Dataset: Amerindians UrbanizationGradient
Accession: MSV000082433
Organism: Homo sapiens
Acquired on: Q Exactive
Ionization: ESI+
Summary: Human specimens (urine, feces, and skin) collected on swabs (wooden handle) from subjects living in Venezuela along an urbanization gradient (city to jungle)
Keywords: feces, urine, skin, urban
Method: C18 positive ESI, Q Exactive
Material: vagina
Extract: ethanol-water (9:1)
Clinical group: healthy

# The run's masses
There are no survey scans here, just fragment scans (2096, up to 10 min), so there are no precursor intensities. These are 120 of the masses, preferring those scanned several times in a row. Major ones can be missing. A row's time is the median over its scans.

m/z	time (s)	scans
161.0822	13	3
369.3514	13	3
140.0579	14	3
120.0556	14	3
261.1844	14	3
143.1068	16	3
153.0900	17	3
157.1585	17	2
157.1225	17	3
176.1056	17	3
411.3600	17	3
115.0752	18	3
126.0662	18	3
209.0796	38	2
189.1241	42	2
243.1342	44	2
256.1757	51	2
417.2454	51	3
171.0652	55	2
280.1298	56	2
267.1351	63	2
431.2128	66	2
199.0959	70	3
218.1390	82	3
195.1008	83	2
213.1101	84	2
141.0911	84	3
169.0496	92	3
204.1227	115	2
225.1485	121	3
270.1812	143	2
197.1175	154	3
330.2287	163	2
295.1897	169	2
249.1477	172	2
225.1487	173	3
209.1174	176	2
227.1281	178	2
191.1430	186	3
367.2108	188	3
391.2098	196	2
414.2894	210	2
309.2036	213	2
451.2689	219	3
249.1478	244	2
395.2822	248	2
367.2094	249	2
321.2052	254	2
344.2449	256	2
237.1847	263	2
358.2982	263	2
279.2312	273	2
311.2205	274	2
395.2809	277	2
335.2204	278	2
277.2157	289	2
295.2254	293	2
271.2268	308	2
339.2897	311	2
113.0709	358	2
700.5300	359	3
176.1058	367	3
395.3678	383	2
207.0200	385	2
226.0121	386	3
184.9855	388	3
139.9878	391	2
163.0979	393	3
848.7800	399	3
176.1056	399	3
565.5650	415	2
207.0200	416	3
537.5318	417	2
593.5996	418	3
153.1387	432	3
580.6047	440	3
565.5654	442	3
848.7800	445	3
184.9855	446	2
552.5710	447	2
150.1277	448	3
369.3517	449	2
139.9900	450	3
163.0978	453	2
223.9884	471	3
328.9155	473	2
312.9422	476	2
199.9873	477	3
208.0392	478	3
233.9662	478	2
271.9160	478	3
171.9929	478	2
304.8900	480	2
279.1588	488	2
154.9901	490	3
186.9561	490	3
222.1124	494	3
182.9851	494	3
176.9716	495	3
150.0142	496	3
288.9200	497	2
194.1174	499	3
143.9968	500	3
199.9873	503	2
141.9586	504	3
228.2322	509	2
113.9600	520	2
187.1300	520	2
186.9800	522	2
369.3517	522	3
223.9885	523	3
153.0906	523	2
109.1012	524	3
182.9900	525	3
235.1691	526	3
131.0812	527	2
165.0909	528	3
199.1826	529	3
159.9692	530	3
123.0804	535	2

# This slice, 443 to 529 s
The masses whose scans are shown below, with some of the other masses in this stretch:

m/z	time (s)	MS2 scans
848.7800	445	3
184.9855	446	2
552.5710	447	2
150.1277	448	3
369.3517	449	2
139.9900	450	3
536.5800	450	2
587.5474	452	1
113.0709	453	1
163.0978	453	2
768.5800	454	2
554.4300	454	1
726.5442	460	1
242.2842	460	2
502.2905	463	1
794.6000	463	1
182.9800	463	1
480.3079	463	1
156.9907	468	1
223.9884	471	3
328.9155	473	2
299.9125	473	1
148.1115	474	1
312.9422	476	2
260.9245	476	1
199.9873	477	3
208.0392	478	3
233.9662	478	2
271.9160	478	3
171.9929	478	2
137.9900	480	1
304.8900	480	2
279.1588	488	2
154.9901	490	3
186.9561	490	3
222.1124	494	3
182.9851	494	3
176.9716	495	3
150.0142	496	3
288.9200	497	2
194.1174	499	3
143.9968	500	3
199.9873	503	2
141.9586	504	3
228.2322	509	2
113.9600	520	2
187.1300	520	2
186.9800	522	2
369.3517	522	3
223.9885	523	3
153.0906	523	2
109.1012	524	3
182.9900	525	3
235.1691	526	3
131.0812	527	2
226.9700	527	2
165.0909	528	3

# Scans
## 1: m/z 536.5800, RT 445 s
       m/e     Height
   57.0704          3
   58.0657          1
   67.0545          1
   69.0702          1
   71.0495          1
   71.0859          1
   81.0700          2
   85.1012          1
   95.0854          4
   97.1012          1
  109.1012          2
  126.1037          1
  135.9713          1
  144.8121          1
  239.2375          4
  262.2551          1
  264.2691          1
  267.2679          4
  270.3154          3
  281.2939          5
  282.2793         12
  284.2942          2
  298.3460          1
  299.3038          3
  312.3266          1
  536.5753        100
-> By mass alone: 109.1012 C8H13+, 95.0854 C7H11+, 81.0700 C6H9+, 71.0859 C5H11+, 57.0704 C4H9+. No formula scored well. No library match.

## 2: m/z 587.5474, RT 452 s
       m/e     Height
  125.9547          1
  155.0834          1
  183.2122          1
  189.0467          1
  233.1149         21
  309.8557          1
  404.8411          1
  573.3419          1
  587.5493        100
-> Ion formula probably C36H72N2NaO2+. This ion alone may not settle the call.

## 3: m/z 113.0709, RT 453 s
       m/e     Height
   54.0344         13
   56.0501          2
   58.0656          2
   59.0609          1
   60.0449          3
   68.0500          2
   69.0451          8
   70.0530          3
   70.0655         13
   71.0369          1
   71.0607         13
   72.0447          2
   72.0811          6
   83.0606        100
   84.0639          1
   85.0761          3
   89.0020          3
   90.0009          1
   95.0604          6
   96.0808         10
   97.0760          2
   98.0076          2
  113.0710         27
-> Neutral losses: CH2O to 83.0606, C2H2O to 71.0607, HNCO to 70.0655. C5H9N2O+; most likely C5H8N2O as [M+H]+. No structure assigned.

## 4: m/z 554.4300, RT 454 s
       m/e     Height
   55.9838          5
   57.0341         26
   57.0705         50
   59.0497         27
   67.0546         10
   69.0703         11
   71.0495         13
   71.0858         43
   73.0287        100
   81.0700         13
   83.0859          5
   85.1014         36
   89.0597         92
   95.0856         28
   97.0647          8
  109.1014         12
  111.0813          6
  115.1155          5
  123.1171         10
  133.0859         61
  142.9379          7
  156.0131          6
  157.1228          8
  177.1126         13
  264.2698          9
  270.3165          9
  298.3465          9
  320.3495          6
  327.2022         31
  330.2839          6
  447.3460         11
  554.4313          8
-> Ion formula probably C28H60NO9+. A better scan would help confirm this.
Possible structures for C28H56O9 [M+NH4]+ (probability): CCCCCCCCCCCCCC(=O)OCCOCCOCCOCCOCCOCCOCCO 0.14; other 0.86

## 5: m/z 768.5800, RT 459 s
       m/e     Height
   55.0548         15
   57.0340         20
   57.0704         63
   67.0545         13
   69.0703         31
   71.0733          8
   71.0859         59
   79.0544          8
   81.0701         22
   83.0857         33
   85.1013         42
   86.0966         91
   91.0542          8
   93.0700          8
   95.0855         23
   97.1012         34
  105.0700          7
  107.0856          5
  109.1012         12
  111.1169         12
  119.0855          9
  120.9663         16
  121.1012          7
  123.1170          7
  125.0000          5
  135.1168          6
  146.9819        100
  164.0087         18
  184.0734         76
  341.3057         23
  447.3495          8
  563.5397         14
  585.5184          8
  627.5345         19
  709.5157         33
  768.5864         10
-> By mass alone: 97.1012 C7H13+, 86.0966 C5H12N+, 85.1013 C6H13+, 71.0859 C5H11+, 57.0704 C4H9+. No formula scored well. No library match.

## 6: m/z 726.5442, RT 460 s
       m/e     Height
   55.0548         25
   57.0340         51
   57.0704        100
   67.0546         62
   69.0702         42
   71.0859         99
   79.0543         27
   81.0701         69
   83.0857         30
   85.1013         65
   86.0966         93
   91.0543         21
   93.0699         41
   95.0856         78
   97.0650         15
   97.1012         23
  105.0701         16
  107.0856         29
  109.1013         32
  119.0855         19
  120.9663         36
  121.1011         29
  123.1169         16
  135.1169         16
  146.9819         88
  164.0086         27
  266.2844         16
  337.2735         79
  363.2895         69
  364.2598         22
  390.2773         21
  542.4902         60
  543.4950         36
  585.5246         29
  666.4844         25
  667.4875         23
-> Neutral losses: C2H8NO4P to 585.5246. Probably PE O-36:4, C41H76NO7P, as [M+H]+. A better scan would help confirm this.

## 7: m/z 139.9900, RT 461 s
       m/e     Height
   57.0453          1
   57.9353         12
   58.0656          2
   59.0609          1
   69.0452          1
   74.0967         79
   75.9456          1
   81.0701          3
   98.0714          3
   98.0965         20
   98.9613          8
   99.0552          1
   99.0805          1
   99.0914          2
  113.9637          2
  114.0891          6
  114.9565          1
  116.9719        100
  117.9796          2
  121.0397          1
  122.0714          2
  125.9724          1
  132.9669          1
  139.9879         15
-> Likely inorganic or metal-containing ion. A better scan would help confirm this.

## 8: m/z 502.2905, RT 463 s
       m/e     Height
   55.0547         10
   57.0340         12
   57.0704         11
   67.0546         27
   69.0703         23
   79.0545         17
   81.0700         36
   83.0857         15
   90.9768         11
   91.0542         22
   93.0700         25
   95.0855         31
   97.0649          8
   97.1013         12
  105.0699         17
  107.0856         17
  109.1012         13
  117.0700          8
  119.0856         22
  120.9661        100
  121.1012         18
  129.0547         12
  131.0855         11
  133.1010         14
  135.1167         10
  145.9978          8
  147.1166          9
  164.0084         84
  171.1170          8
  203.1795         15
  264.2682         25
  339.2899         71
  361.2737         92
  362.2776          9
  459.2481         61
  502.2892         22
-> Neutral losses: C2H8NO4P to 361.2737. The ion is C23H46NNaO7P+. Likely class: Glycerophospholipids.

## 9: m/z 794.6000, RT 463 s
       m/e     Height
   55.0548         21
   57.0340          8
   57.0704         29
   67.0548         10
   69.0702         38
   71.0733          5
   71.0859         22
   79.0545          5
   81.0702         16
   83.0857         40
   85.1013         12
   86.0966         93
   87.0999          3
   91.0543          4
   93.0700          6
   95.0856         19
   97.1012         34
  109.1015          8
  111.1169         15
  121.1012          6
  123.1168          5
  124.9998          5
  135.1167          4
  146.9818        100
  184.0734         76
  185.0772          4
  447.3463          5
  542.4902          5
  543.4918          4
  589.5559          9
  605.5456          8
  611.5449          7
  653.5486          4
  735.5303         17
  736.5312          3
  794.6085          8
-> Neutral losses: C3H9N to 735.5303. Ion formula probably C46H85NO7P+. A better scan would help confirm this.

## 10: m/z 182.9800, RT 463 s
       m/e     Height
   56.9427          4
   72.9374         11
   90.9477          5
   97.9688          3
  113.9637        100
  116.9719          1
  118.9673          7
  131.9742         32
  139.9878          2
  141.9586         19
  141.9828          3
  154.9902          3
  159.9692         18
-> Likely inorganic or metal-containing ion.

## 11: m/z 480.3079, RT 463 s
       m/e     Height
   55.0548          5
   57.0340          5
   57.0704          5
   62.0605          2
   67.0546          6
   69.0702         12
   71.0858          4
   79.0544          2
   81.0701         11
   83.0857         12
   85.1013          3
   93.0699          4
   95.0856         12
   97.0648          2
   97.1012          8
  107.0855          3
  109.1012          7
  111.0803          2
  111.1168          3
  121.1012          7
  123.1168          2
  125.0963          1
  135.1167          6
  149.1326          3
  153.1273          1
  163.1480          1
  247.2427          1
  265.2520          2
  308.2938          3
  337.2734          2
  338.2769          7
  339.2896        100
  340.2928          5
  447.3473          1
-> LPE 18:1, C23H46NO7P, [M+H]+; lysophosphatidylethanolamine by its class-specific fragments. The chain is known only by its carbons and double bonds.

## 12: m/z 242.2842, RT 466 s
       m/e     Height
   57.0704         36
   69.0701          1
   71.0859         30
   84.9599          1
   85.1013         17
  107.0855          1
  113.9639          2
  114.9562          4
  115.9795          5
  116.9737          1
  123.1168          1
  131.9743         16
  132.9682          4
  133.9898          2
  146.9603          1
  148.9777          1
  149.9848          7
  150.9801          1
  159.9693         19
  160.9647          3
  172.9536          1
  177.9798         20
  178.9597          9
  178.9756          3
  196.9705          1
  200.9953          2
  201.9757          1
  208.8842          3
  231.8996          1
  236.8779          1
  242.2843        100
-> The ion is C16H36N+.

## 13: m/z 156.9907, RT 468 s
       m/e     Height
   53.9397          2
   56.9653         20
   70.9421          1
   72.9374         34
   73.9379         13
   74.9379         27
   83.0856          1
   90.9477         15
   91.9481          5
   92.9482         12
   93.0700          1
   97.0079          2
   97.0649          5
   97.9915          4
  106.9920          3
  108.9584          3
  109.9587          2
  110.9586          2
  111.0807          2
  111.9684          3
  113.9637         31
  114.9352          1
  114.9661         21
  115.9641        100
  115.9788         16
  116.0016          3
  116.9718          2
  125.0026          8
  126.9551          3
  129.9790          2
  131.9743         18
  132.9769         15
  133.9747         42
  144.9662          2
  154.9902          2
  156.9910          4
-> Likely inorganic or metal-containing ion.

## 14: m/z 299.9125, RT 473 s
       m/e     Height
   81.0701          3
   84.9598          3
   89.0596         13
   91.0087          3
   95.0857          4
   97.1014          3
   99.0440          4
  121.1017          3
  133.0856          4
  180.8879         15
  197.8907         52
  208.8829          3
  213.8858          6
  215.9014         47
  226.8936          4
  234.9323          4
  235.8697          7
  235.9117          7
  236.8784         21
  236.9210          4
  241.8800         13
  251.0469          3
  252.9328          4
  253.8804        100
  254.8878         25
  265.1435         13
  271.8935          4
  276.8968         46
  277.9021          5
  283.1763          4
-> Likely inorganic or metal-containing ion.

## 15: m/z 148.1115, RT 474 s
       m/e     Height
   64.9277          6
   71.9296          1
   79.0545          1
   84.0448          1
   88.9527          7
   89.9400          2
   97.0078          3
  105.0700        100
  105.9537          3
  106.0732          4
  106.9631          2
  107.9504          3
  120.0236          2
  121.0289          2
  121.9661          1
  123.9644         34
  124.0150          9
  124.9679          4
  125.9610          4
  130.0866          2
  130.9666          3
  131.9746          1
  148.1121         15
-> Ion formula probably C10H14N+. The call may need more than this one scan.

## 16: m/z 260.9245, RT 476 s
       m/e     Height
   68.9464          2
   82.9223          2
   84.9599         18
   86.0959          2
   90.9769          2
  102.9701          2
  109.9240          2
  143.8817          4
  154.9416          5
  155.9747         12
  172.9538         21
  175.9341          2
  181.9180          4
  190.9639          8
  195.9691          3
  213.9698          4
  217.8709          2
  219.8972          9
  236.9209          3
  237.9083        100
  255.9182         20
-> Likely inorganic or metal-containing ion.

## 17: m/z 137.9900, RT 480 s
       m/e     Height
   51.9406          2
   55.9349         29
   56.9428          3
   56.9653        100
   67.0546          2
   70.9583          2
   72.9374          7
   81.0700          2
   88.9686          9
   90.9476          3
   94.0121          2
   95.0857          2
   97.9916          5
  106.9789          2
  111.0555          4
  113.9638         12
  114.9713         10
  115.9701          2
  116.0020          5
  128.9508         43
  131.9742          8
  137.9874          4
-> Likely inorganic or metal-containing ion.

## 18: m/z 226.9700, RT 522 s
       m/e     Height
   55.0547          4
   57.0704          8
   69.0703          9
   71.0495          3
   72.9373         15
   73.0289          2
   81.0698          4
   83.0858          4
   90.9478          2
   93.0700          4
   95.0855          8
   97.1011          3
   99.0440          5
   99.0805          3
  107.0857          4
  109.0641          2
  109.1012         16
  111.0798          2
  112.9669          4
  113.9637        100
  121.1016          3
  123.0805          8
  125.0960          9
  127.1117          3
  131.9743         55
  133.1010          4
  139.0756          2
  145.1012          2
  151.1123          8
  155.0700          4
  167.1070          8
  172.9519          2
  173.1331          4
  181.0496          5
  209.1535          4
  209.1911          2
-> Probably not a sample metabolite as such: iron adduct ion, FeC7H9NO2S+.

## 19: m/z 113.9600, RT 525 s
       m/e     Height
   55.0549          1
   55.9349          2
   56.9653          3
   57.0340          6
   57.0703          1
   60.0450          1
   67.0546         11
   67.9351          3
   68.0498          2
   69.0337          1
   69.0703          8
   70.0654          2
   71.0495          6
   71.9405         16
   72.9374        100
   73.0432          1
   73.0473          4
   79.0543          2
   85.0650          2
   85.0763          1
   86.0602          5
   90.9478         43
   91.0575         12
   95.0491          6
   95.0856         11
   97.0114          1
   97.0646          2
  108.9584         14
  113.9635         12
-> Likely inorganic or metal-containing ion. A better scan would help confirm this.

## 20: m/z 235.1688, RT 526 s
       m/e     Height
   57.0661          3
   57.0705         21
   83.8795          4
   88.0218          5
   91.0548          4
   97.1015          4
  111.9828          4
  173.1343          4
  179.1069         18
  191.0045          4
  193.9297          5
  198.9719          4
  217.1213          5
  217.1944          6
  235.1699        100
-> Neutral losses: C4H8 to 179.1069. C15H23O2+; most likely C15H22O2 as [M+H]+. No structure assigned.
Possible structures for C15H22O2 [M+H]+ (probability): 3,5-Ditert-butyl-4-hydroxybenzaldehyde, CC(C)(C)c1cc(C=O)cc(C(C)(C)C)c1O 0.23; 1-(4-butoxyphenyl)-3-methylbutan-1-one, CCCCOc1ccc(C(=O)CC(C)C)cc1 0.05; other 0.72

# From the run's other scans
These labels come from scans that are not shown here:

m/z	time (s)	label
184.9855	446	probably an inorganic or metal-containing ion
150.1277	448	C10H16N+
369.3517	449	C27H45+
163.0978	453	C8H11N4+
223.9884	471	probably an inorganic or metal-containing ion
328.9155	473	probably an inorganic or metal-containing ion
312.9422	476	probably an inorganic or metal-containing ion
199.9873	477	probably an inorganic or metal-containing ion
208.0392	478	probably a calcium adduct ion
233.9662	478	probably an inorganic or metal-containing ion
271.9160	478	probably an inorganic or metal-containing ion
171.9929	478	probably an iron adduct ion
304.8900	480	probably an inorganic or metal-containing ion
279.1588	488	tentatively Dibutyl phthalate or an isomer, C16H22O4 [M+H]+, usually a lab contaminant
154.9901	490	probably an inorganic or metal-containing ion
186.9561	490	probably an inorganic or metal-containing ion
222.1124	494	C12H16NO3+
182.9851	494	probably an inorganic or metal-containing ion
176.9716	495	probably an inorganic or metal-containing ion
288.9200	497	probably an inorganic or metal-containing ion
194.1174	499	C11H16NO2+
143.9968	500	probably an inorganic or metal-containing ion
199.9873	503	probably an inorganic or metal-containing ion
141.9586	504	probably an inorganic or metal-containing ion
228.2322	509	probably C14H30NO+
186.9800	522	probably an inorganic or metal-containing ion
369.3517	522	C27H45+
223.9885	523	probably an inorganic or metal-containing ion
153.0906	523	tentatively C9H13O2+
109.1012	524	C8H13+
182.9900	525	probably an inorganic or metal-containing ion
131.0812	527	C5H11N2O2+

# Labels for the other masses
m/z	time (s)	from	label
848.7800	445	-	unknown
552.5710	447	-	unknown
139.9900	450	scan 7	probably an inorganic or metal-containing ion
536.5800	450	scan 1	unknown
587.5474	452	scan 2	tentatively C36H72N2NaO2+
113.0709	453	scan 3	probably C5H8N2O [M+H]+
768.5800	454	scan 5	unknown
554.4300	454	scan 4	tentatively C28H60NO9+
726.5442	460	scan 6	likely PE O-36:4, C41H76NO7P [M+H]+
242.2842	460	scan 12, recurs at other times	probably C16H36N+ (perhaps background, or a peak's tail)
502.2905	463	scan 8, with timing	probably [M+Na]+ of the molecule that gives 480.3079 (LPE 18:1)
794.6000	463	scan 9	tentatively C46H85NO7P+
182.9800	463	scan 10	probably an inorganic or metal-containing ion
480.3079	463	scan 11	LPE 18:1, C23H46NO7P [M+H]+
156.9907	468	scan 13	probably an inorganic or metal-containing ion
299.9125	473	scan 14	probably an inorganic or metal-containing ion
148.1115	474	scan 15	tentatively C10H14N+
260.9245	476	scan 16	probably an inorganic or metal-containing ion
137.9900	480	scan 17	probably an inorganic or metal-containing ion
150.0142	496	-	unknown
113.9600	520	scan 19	probably an inorganic or metal-containing ion
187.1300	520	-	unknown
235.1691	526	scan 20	probably C15H22O2 [M+H]+
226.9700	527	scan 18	probably an iron adduct ion
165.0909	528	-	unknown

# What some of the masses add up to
- At 463 s, 2 masses probably come from one molecule, LPE 18:1 (C23H46NO7P): 480.3079 [M+H]+ and 502.2905 [M+Na]+.